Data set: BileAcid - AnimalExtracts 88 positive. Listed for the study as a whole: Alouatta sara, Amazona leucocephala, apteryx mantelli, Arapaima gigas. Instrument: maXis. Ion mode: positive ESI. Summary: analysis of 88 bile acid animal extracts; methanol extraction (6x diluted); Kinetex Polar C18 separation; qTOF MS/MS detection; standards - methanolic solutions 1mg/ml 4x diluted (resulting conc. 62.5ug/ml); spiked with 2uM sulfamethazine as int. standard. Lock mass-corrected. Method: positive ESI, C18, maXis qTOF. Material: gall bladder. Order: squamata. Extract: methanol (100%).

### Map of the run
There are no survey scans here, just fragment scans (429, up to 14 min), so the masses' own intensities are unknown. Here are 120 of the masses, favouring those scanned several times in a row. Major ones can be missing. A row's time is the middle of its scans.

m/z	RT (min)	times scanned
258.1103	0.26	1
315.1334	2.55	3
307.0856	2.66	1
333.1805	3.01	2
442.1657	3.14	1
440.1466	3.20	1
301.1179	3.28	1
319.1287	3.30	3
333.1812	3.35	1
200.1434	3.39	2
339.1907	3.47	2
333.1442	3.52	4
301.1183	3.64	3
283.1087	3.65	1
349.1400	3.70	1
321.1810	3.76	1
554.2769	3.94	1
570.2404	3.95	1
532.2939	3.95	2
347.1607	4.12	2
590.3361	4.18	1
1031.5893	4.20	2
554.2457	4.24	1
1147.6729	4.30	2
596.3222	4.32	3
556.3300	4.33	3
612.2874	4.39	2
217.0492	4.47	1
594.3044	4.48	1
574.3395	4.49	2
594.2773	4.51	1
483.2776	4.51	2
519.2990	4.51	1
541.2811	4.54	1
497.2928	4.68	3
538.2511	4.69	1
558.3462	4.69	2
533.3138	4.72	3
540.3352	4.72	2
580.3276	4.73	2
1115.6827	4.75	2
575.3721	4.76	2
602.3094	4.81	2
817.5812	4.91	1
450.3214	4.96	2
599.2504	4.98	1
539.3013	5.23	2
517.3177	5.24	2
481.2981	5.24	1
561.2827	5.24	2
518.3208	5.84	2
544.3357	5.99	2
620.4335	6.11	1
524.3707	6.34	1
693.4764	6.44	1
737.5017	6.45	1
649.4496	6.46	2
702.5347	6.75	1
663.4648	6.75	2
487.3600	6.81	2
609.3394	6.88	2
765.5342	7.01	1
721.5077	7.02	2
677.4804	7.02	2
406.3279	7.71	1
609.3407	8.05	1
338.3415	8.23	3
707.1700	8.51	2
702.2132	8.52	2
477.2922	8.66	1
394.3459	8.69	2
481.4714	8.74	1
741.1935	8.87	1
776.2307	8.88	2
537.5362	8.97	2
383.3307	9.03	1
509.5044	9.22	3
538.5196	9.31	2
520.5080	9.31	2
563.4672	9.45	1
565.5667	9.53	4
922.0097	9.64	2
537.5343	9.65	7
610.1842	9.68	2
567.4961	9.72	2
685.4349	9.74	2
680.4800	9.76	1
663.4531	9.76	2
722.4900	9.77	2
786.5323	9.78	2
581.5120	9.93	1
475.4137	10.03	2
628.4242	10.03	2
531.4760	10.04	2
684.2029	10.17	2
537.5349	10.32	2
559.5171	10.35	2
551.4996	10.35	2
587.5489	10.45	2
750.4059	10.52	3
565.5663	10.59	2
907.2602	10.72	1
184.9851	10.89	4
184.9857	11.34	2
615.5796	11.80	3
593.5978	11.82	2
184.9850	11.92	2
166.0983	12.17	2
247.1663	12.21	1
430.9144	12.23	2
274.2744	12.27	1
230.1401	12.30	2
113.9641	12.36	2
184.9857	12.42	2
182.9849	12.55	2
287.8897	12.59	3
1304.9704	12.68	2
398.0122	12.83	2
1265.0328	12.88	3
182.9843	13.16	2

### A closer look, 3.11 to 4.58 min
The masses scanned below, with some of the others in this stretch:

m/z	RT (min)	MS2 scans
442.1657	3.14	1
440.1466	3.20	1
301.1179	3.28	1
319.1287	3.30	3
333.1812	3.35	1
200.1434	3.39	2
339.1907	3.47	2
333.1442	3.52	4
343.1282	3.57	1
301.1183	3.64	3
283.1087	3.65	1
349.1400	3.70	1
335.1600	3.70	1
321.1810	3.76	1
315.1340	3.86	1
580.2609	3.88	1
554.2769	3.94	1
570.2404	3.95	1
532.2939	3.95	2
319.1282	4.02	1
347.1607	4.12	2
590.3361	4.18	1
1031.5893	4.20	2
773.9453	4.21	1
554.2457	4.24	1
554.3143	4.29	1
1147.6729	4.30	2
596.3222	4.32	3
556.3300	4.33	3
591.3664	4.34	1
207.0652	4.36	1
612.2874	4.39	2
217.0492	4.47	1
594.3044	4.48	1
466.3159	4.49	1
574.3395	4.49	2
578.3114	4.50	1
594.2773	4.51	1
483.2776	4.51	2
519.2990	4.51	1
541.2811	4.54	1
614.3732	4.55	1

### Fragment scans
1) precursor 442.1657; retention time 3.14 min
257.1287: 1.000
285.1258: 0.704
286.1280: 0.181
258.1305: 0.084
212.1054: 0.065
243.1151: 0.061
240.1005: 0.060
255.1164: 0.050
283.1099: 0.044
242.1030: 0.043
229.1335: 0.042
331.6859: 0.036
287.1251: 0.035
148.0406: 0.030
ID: Formula candidates: C19H28N3O7S+, score 0.15.

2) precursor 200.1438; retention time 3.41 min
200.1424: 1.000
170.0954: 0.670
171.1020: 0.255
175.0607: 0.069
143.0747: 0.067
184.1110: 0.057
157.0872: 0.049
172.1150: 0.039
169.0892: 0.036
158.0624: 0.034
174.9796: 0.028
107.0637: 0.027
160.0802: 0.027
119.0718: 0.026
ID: C14H18N+; most likely C14H17N as [M+H]+. No structure assigned. A better scan would help confirm this.
Fragment ions: 170.0954 C12H12N+ loss of C2H6; 184.1110 C13H14N+ loss of CH4; 200.1424 precursor

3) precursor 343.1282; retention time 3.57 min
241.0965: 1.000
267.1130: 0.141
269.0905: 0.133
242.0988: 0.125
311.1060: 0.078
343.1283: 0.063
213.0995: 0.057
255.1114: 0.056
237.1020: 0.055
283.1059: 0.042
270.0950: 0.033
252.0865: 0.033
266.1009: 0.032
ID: C18H19N2O5+; most likely C18H18N2O5 as [M+H]+. No structure assigned.
Fragment ions: 237.1020 C15H13N2O+; 241.0965 C14H13N2O2+; 255.1114 C15H15N2O2+ loss of C3H4O3; 267.1130 C16H15N2O2+ loss of C2H4O3; 343.1283 precursor
Possible structures for C18H18N2O5 [M+H]+ (probability): COC(=O)C1=C(N)N(C)c2ccccc2C12C(=O)OC(C)=C2C(C)=O 0.07; COC(=O)C1=C(N)OC(C)=C(C(C)=O)C12C(=O)N(C)c1ccccc12 0.06; something else 0.87

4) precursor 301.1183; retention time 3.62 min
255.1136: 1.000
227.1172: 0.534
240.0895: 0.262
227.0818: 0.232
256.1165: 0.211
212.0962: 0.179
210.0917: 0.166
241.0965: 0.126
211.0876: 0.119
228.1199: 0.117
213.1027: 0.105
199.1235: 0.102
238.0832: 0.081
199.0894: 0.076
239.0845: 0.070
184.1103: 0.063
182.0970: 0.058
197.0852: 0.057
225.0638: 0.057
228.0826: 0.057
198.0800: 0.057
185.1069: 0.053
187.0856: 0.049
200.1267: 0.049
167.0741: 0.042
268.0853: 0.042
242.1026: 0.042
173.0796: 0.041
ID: C16H17N2O4+; most likely C16H16N2O4 as [M+H]+. No structure assigned.
Fragment ions: 182.0970 C13H12N+; 185.1069 C12H13N2+; 187.0856 C11H11N2O+; 199.1235 C13H15N2+; 210.0917 C14H12NO+ loss of C2H5NO3; 213.1027 C13H13N2O+ loss of C3H4O3; 227.0818 C13H11N2O2+ loss of C3H6O2; 227.1172 C14H15N2O+ loss of C2H2O3; 240.0895 C14H12N2O2+•; 241.0965 C14H13N2O2+ loss of C2H4O2; 255.1136 C15H15N2O2+ loss of CH2O2

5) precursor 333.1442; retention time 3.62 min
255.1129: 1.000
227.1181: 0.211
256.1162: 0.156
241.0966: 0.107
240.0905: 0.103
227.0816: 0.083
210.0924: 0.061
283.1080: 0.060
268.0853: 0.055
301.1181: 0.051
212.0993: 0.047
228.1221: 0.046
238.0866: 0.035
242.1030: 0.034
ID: C17H21N2O5+; most likely C17H20N2O5 as [M+H]+. No structure assigned.
Fragment ions: 227.0816 C13H11N2O2+; 227.1181 C14H15N2O+; 241.0966 C14H13N2O2+ loss of C3H8O3; 255.1129 C15H15N2O2+ loss of C2H6O3; 283.1080 C16H15N2O3+; 301.1181 C16H17N2O4+ loss of CH4O

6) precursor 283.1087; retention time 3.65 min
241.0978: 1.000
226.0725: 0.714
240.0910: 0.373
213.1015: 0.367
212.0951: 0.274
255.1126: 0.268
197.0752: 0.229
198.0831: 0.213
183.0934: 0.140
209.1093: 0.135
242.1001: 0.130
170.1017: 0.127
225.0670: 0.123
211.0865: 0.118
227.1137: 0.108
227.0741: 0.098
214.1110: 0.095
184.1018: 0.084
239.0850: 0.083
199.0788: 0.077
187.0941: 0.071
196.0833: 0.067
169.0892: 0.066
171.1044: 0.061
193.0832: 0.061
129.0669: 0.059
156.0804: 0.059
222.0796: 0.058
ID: Comes out with scan 4, and the two masses fit one molecule, C16H16N2O4, as [M+H]+ there and [M+H-H2O]+ here. The ion is then C16H15N2O3+.
Fragment ions: 156.0804 C11H10N+; 211.0865 C13H11N2O+ loss of C3H4O2; 212.0951 C13H12N2O+•; 213.1015 C13H13N2O+ loss of C3H2O2; 226.0725 C13H10N2O2+•; 241.0978 C14H13N2O2+ loss of C2H2O; 255.1126 C15H15N2O2+ loss of CO

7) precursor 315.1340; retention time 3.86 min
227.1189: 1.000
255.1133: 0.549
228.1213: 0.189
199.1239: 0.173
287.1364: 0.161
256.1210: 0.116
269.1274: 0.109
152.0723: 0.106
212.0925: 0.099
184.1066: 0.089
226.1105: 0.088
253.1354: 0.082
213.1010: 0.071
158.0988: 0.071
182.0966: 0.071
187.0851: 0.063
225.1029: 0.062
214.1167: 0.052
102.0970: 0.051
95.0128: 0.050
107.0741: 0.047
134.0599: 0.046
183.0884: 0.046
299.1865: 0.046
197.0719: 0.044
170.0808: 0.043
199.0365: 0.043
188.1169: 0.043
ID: Ion formula probably C17H19N2O4+. This ion alone may not settle the call.

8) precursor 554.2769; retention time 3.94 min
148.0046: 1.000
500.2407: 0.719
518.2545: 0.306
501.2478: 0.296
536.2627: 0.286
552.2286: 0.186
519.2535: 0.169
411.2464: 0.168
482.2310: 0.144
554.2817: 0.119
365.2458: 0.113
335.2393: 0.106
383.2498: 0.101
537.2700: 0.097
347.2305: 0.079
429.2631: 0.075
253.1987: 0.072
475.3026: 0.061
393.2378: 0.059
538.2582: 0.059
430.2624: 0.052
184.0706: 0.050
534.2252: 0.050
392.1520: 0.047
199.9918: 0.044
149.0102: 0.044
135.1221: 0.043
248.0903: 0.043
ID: [M+Na]+ of C26H45NO8S; a weak lead is CC(CC(O)C(=O)NCCS(=O)(=O)O)C1CCC2C3C(O)CC4CC(O)CCC4(C)C3CC(O)C12C or something close to it. Likely class: Steroids and steroid derivatives.
Fragment ions: 148.0046 C2H7NNaO3S+; 248.0903 C11H15NNaO4+; 253.1987 C16H29S+; 429.2631 C21H42NaO5S+; 430.2624 C22H40NO5S+; 475.3026 C26H44NaO6+ loss of HNO2S; 501.2478 C23H42NaO8S+ loss of C3H3N; 536.2627 C26H43NNaO7S+ loss of H2O; 554.2817 precursor
Possible structures for C26H45NO8S [M+Na]+ (probability): CC(CC(O)C(=O)NCCS(=O)(=O)O)C1CCC2C3C(O)CC4CC(O)CCC4(C)C3CC(O)C12C 0.39; CC(CC(O)C(=O)NCCS(=O)(=O)O)C1CC(O)C2C3C(O)CC4CC(O)CCC4(C)C3CCC12C 0.05; something else 0.56

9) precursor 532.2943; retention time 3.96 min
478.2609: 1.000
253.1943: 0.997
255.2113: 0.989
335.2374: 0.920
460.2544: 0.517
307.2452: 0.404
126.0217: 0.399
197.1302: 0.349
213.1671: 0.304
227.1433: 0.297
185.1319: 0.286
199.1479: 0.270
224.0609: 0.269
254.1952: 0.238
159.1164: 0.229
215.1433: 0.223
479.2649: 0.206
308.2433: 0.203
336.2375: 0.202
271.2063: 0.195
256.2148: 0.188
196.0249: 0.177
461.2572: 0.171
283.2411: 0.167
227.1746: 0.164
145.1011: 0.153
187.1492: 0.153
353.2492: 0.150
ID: Appears at about the same time as scan 8, and the two masses fit one molecule, C26H45NO8S, as [M+Na]+ there and [M+H]+ here. So this ion is probably C26H46NO8S+.
Fragment ions: 126.0217 C2H8NO3S+; 145.1011 C11H13+; 159.1164 C12H15+; 185.1319 C14H17+; 196.0249 C8H6NO5+; 199.1479 C15H19+; 213.1671 C13H25S+; 215.1433 C15H19O+; 227.1433 C16H19O+; 253.1943 C19H25+; 255.2113 C19H27+; 271.2063 C19H27O+; 283.2411 C21H31+; 307.2452 C20H35S+; 308.2433 C15H34NO5+; 335.2374 C24H31O+; 336.2375 C16H34NO6+; 353.2492 C21H37O2S+; 478.2609 C26H40NO5S+ loss of 3 H2O
Possible structures for C26H45NO8S [M+H]+ (probability): CC(CC(O)C(=O)NCCS(=O)(=O)O)C1CCC2C3C(O)CC4CC(O)CCC4(C)C3CC(O)C12C 0.45; CC(CC(O)C(=O)NCCS(=O)(=O)O)C1CC(O)C2C3C(O)CC4CC(O)CCC4(C)C3CCC12C 0.07; something else 0.48

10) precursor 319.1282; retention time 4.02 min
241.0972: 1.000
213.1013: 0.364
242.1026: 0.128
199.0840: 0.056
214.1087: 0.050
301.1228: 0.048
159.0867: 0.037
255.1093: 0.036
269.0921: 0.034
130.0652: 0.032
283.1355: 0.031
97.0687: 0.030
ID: Ion formula probably C16H19N2O5+.
Fragment ions: 213.1013 C13H13N2O+; 241.0972 C14H13N2O2+ loss of C2H6O3

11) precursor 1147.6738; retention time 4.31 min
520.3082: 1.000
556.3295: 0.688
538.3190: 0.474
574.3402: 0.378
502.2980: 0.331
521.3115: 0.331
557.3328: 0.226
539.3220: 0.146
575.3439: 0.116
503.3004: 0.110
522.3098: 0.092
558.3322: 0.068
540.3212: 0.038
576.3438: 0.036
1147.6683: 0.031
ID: Ion formula C58H103N2O16S2+; adduct and structure open. Some main peaks are unassigned, so the spectrum may be mixed.

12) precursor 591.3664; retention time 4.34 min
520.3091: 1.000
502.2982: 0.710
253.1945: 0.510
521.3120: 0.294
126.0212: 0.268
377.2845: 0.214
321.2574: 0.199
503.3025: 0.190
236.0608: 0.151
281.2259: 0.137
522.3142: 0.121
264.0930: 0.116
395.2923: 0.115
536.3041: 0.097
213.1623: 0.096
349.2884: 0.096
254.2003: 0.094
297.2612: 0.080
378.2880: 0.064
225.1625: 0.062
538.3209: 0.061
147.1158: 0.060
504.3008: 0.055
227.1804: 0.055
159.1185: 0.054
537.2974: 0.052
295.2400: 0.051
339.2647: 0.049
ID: Tentatively CC(CCC(O)C(C)C(=O)NCCS(=O)(=O)O)C1CCC2C3C(O)CC4CC(O)CCC4(C)C3CC(O)C12C (C29H51NO8S, [M+NH4]+). Likely class: Steroids and steroid derivatives.
Fragment ions: 147.1158 C11H15+; 253.1945 C19H25+; 281.2259 C21H29+; 297.2612 C19H37S+; 339.2647 C19H35N2O3+; 502.2982 C29H44NO4S+; 520.3091 C29H46NO5S+; 538.3209 C29H48NO6S+ loss of 2 H2O + NH3
Possible structures for C29H51NO8S [M+NH4]+ (probability): CC(CCC(O)C(C)C(=O)NCCS(=O)(=O)O)C1CCC2C3C(O)CC4CC(O)CCC4(C)C3CC(O)C12C 0.58; something else 0.42

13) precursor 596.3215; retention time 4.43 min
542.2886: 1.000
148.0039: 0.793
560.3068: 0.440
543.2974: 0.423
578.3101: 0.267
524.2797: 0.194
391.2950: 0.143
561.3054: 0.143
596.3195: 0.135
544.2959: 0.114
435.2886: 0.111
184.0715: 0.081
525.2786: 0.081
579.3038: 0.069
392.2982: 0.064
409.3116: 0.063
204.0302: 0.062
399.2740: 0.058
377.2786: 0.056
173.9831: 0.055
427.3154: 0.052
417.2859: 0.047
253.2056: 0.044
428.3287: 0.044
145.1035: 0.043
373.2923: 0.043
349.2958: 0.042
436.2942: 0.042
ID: Elutes with scan 12, and the two masses fit one molecule, C29H51NO8S, as [M+NH4]+ there and [M+Na]+ here. [M+Na]+ of C29H51NO8S: CC(CCC(O)C(C)C(=O)NCCS(=O)(=O)O)C1CCC2C3C(O)CC4CC(O)CCC4(C)C3CC(O)C12C, or an isomer much like it. Likely class: Steroids and steroid derivatives.
Fragment ions: 145.1035 C8H17S+; 148.0039 C2H7NNaO3S+; 173.9831 C3H5NNaO4S+; 204.0302 C5H11NNaO4S+; 349.2958 C19H41O5+; 373.2923 C25H41S+; 399.2740 C22H39O6+; 417.2859 C22H41O7+; 578.3101 C29H49NNaO7S+ loss of H2O; 596.3195 precursor
Possible structures for C29H51NO8S [M+Na]+ (probability): CC(CCC(O)C(C)C(=O)NCCS(=O)(=O)O)C1CCC2C3C(O)CC4CC(O)CCC4(C)C3CC(O)C12C 0.21; something else 0.79

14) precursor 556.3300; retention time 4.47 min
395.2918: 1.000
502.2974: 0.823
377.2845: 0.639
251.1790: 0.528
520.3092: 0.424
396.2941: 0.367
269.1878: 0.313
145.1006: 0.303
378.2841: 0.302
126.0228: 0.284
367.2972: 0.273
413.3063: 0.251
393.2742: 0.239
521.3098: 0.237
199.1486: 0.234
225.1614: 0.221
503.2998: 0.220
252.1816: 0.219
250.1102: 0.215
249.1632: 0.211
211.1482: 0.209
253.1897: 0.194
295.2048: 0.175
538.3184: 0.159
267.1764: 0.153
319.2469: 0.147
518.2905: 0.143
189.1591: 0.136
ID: Appears at about the same time as scan 12, and the two masses fit one molecule, C29H51NO8S, as [M+NH4]+ there and [M+H-H2O]+ here. That would make the ion C29H50NO7S+.
Fragment ions: 126.0228 C2H8NO3S+; 145.1006 C11H13+; 199.1486 C15H19+; 211.1482 C16H19+; 249.1632 C19H21+; 250.1102 C10H20NO4S+; 251.1790 C19H23+; 267.1764 C16H27OS+; 295.2048 C21H27O+; 319.2469 C17H35O5+; 377.2845 C27H37O+; 502.2974 C29H44NO4S+ loss of 3 H2O; 520.3092 C29H46NO5S+ loss of 2 H2O; 538.3184 C29H48NO6S+ loss of H2O
Possible structures for C29H49NO7S [M+H]+ (probability): CC(CCCC(C)C1CCC2C3C(O)CC4CC(=O)CCC4(C)C3CC(O)C12C)C(=O)NCCS(=O)(=O)O (in silico) 0.10; something else 0.90

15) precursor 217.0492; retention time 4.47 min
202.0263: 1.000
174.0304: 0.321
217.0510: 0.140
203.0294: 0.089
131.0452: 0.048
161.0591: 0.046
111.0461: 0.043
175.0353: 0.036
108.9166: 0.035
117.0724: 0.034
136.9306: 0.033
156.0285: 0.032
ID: [M+H]+ of C12H8O4; probably Bergapten, COc1c2ccoc2cc2oc(=O)ccc12 or a near isomer. Likely class: Coumarins and derivatives.
Fragment ions: 161.0591 C10H9O2+ loss of C2O2; 174.0304 C10H6O3+•; 202.0263 C11H6O4+•; 217.0510 precursor
Possible structures for C12H8O4 [M+H]+ (probability): Bergapten, COc1c2ccoc2cc2oc(=O)ccc12 0.45; methoxsalen, COc1c2occc2cc2ccc(=O)oc12 0.06; 4-methoxyfuro[2,3-f]chromen-7-one, COc1cc2oc(=O)ccc2c2occc12 0.06; something else 0.43

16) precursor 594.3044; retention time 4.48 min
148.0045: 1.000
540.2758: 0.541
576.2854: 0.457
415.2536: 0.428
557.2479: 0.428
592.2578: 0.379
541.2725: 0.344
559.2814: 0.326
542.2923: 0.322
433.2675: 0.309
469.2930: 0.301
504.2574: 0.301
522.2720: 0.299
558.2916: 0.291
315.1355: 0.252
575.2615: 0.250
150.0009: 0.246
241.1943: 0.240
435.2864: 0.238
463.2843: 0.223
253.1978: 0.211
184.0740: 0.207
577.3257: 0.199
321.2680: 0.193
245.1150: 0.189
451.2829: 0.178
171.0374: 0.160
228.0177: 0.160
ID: Ion formula probably C29H49NNaO8S+.
Fragment ions: 148.0045 C2H7NNaO3S+; 228.0177 C5H10NO7S+; 241.1943 C18H25+; 245.1150 C13H18NaO3+; 253.1978 C16H29S+; 463.2843 C25H44NaO4S+; 469.2930 C27H42NaO5+

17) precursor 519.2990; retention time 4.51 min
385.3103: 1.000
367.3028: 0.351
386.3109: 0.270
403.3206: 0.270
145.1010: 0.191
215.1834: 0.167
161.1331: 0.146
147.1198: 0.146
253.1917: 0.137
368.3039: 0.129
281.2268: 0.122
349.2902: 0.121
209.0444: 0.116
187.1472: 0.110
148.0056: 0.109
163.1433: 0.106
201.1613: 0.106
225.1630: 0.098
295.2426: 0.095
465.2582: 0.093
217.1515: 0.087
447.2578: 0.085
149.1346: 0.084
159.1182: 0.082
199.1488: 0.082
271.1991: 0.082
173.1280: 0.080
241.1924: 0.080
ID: Ion formula C26H47O8S+; adduct and structure open.

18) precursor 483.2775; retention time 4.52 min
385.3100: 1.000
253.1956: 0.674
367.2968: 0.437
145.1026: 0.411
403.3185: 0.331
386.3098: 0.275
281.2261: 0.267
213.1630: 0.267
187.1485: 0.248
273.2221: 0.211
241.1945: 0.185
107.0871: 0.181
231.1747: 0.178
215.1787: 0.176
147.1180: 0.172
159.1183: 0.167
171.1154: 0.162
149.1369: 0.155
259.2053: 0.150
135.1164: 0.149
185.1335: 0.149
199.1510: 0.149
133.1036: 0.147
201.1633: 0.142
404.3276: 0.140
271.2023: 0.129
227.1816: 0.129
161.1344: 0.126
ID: C26H43O6S+; most likely C26H46O8S as [M+H-2H2O]+. No structure assigned. Likely class: Steroids and steroid derivatives.
Fragment ions: 133.1036 C7H17S+; 135.1164 C10H15+; 187.1485 C14H19+; 199.1510 C12H23S+; 201.1633 C15H21+; 213.1630 C16H21+; 215.1787 C16H23+; 227.1816 C14H27S+; 231.1747 C16H23O+; 241.1945 C18H25+; 253.1956 C19H25+; 259.2053 C18H27O+; 273.2221 C19H29O+; 281.2261 C21H29+; 385.3100 C26H41O2+ loss of H2O4S; 403.3185 C26H43O3+ loss of SO3

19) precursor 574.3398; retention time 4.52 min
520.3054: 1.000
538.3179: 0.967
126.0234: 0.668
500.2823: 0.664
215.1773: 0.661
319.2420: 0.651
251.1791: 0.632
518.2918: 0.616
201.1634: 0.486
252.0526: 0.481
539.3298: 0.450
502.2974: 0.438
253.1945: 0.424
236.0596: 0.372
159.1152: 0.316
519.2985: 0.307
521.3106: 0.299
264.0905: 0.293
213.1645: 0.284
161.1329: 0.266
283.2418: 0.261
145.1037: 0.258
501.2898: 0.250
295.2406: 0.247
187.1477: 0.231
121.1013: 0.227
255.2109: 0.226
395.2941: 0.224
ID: [M+H]+ of C29H51NO8S; a weak lead is CC(CCC(O)C(C)C(=O)NCCS(=O)(=O)O)C1CCC2C3C(O)CC4CC(O)CCC4(C)C3CC(O)C12C or something close to it. Likely class: Steroids and steroid derivatives.
Fragment ions: 121.1013 C9H13+; 145.1037 C8H17S+; 161.1329 C12H17+; 187.1477 C14H19+; 201.1634 C15H21+; 213.1645 C16H21+; 236.0596 C8H14NO5S+; 251.1791 C19H23+; 252.0526 C8H14NO6S+; 253.1945 C19H25+; 255.2109 C19H27+; 264.0905 C10H18NO5S+; 283.2418 C21H31+; 295.2406 C22H31+; 395.2941 C27H39O2+; 502.2974 C29H44NO4S+; 519.2985 C26H47O8S+ loss of C3H5N; 538.3179 C29H48NO6S+ loss of 2 H2O; 539.3298 C29H49NO6S+•

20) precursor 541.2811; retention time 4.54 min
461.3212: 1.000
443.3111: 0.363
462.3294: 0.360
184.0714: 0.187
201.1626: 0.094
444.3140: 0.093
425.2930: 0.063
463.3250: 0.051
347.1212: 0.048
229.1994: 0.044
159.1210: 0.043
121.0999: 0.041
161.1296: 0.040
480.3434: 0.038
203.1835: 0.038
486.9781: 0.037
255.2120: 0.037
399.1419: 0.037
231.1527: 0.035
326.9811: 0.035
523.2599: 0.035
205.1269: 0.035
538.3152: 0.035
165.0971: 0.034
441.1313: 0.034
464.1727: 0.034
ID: [M+Na]+ of C26H46O8S; probably CC(CCC(CCO)OS(=O)(=O)O)C1CCC2C3C(O)CC4CC(O)CCC4(C)C3CC(O)C12C or a near isomer. Likely class: Steroids and steroid derivatives.
Fragment ions: 159.1210 C9H19S+; 229.1994 C14H29S+; 443.3111 C26H44NaO4+ loss of H2O4S; 461.3212 C26H46NaO5+ loss of SO3

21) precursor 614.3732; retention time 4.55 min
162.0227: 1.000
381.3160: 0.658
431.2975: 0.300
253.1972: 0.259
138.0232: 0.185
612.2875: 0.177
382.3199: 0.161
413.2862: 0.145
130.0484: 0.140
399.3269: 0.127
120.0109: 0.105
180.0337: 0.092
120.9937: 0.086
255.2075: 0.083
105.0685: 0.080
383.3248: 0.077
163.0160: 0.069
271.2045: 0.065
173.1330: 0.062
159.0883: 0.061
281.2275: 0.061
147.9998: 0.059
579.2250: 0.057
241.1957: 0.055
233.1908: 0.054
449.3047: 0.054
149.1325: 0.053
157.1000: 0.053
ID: Fragments with one fitting formula: 173.1330 C13H17+, 149.1325 C11H17+.

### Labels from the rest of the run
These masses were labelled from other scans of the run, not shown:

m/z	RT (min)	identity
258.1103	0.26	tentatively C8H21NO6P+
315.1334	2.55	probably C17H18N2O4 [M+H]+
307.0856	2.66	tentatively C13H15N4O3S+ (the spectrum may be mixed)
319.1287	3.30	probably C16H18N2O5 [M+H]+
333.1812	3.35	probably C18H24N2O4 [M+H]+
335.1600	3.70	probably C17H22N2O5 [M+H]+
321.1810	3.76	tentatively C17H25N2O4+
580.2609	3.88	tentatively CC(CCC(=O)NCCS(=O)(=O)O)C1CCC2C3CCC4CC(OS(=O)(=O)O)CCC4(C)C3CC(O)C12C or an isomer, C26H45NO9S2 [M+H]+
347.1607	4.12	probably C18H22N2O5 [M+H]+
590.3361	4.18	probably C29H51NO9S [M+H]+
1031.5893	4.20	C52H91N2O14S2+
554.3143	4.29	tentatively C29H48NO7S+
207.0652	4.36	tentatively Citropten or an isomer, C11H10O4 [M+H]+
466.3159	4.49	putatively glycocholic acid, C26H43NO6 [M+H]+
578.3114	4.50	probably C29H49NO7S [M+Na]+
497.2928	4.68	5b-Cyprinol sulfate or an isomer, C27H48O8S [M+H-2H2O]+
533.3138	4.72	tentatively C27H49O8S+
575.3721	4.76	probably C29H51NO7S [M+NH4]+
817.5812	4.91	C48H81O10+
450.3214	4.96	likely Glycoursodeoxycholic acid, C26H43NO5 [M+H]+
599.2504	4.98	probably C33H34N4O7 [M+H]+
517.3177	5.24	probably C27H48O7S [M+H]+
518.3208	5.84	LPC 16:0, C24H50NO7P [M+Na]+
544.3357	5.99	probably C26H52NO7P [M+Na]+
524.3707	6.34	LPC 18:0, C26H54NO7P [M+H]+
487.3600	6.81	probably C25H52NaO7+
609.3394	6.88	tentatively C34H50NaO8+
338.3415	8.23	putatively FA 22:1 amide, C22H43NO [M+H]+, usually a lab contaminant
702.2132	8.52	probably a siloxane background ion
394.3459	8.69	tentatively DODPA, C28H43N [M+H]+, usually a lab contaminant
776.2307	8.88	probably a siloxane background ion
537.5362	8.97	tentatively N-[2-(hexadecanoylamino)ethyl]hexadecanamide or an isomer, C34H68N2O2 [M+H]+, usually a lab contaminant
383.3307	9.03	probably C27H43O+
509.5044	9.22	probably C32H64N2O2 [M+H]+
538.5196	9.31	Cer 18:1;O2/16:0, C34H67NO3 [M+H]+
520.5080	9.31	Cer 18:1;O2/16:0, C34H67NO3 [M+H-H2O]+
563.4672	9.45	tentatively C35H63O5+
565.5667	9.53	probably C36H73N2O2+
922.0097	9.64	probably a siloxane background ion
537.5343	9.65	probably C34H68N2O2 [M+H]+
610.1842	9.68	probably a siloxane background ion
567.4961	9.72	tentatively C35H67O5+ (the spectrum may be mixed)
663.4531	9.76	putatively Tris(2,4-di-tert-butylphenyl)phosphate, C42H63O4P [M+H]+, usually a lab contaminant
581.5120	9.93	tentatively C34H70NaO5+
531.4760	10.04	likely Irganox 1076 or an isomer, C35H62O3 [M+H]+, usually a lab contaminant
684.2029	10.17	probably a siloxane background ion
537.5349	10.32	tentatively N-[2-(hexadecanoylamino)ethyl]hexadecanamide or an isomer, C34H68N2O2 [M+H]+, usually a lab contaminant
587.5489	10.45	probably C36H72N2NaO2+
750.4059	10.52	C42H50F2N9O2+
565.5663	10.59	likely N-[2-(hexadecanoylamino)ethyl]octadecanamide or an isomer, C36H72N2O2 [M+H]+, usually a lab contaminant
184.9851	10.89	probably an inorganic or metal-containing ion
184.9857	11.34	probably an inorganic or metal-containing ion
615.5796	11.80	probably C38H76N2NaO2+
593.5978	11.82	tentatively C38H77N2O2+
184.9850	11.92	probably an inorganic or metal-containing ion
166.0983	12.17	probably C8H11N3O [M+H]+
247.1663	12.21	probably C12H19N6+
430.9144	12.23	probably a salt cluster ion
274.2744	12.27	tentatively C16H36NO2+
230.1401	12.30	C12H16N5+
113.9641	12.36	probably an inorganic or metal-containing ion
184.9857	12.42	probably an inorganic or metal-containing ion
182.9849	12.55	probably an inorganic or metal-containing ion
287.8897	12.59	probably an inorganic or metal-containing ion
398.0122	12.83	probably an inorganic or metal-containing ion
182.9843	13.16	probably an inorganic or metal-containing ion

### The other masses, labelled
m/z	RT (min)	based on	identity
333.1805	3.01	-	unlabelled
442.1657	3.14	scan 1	unlabelled
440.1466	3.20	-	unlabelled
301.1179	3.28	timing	probably [M+H-H2O]+ of the molecule that gives 319.1287 (C16H18N2O5)
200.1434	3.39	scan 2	probably C14H17N [M+H]+
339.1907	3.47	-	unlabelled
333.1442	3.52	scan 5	probably C17H20N2O5 [M+H]+
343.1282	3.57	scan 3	probably C18H18N2O5 [M+H]+
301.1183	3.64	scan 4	probably C16H16N2O4 [M+H]+
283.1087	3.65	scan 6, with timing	probably [M+H-H2O]+ of the molecule that gives 301.1183 (C16H16N2O4)
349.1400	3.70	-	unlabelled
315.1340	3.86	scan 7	tentatively C17H19N2O4+
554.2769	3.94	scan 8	tentatively CC(CC(O)C(=O)NCCS(=O)(=O)O)C1CCC2C3C(O)CC4CC(O)CCC4(C)C3CC(O)C12C or an isomer, C26H45NO8S [M+Na]+
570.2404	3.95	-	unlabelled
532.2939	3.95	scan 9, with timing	probably [M+H]+ of the molecule that gives 554.2769 (C26H45NO8S)
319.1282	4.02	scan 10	tentatively C16H19N2O5+
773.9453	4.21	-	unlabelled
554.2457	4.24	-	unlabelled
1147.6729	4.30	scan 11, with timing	probably [2M+H]+ of the molecule that gives 596.3222 (C29H51NO8S)
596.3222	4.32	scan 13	CC(CCC(O)C(C)C(=O)NCCS(=O)(=O)O)C1CCC2C3C(O)CC4CC(O)CCC4(C)C3CC(O)C12C or an isomer, C29H51NO8S [M+Na]+
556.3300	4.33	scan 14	C29H50NO7S+
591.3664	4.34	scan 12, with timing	probably [M+NH4]+ of the molecule that gives 596.3222 (C29H51NO8S)
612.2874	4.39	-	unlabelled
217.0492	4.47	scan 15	likely Bergapten or an isomer, C12H8O4 [M+H]+
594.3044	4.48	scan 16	tentatively C29H49NNaO8S+
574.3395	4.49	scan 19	tentatively CC(CCC(O)C(C)C(=O)NCCS(=O)(=O)O)C1CCC2C3C(O)CC4CC(O)CCC4(C)C3CC(O)C12C or an isomer, C29H51NO8S [M+H]+
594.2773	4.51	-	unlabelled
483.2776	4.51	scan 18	probably C26H46O8S [M+H-2H2O]+
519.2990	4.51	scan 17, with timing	probably [M+H]+ of the molecule that gives 541.2811 (C26H46O8S)
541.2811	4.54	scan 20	likely CC(CCC(CCO)OS(=O)(=O)O)C1CCC2C3C(O)CC4CC(O)CCC4(C)C3CC(O)C12C or an isomer, C26H46O8S [M+Na]+
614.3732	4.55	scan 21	unlabelled
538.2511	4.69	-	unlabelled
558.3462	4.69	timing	probably [M+H]+ of the molecule that gives 575.3721 (C29H51NO7S)
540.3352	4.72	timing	probably [M+H-H2O]+ of the molecule that gives 575.3721 (C29H51NO7S)
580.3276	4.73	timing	probably [M+Na]+ of the molecule that gives 575.3721 (C29H51NO7S)
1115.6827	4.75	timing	probably [2M+H]+ of the molecule that gives 575.3721 (C29H51NO7S)
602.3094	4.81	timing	probably [M+2Na-H]+ of the molecule that gives 575.3721 (C29H51NO7S)
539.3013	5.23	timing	probably [M+Na]+ of the molecule that gives 517.3177 (C27H48O7S)
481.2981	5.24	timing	probably [M+H-2H2O]+ of the molecule that gives 517.3177 (C27H48O7S)
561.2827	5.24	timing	probably [M+2Na-H]+ of the molecule that gives 517.3177 (C27H48O7S)
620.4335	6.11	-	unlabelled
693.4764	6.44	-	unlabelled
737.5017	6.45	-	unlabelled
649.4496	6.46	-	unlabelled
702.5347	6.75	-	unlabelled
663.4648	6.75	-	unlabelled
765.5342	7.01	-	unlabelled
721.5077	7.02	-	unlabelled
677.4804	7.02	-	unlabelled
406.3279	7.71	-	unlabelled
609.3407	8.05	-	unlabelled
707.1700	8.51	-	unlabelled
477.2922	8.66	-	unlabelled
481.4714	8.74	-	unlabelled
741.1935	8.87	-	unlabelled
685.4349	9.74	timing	probably [M+Na]+ of the molecule that gives 663.4531 (putatively Tris(2,4-di-tert-butylphenyl)phosphate), usually a lab contaminant
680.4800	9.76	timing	probably [M+NH4]+ of the molecule that gives 663.4531 (putatively Tris(2,4-di-tert-butylphenyl)phosphate), usually a lab contaminant
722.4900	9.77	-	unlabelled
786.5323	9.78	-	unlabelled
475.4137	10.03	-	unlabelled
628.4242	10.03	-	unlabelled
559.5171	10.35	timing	probably [M+Na]+ of the molecule that gives 537.5349 (tentatively N-[2-(hexadecanoylamino)ethyl]hexadecanamide or an isomer), usually a lab contaminant
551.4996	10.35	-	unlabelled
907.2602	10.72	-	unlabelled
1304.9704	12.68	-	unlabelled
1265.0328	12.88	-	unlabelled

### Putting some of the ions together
- At 3.30 min, 2 masses probably come from one molecule, C16H18N2O5: 319.1287 [M+H]+ and 301.1179 [M+H-H2O]+.
- At 3.64 min, 2 masses probably come from one molecule, C16H16N2O4: 301.1183 [M+H]+ and 283.1087 [M+H-H2O]+.
- At 3.94 min, 2 masses probably come from one molecule, tentatively CC(CC(O)C(=O)NCCS(=O)(=O)O)C1CCC2C3C(O)CC4CC(O)CCC4(C)C3CC(O)C12C or an isomer (C26H45NO8S): 554.2769 [M+Na]+ and 532.2939 [M+H]+.
- At 4.32 min, 3 masses probably come from one molecule, CC(CCC(O)C(C)C(=O)NCCS(=O)(=O)O)C1CCC2C3C(O)CC4CC(O)CCC4(C)C3CC(O)C12C or an isomer (C29H51NO8S): 596.3222 [M+Na]+, 591.3664 [M+NH4]+ and 1147.6729 [2M+H]+.
- At 4.54 min, 2 masses probably come from one molecule, likely CC(CCC(CCO)OS(=O)(=O)O)C1CCC2C3C(O)CC4CC(O)CCC4(C)C3CC(O)C12C or an isomer (C26H46O8S): 541.2811 [M+Na]+ and 519.2990 [M+H]+.
- At 4.76 min, 6 masses probably come from one molecule, C29H51NO7S: 575.3721 [M+NH4]+, 558.3462 [M+H]+, 580.3276 [M+Na]+, 540.3352 [M+H-H2O]+, 602.3094 [M+2Na-H]+ and 1115.6827 [2M+H]+.
- At 5.24 min, 4 masses probably come from one molecule, C27H48O7S: 517.3177 [M+H]+, 539.3013 [M+Na]+, 481.2981 [M+H-2H2O]+ and 561.2827 [M+2Na-H]+.
- At 9.76 min, 3 masses probably come from one molecule, putatively Tris(2,4-di-tert-butylphenyl)phosphate (C42H63O4P), usually a lab contaminant: 663.4531 [M+H]+, 685.4349 [M+Na]+ and 680.4800 [M+NH4]+.
- At 10.32 min, 2 masses probably come from one molecule, tentatively N-[2-(hexadecanoylamino)ethyl]hexadecanamide or an isomer (C34H68N2O2), usually a lab contaminant: 537.5349 [M+H]+ and 559.5171 [M+Na]+.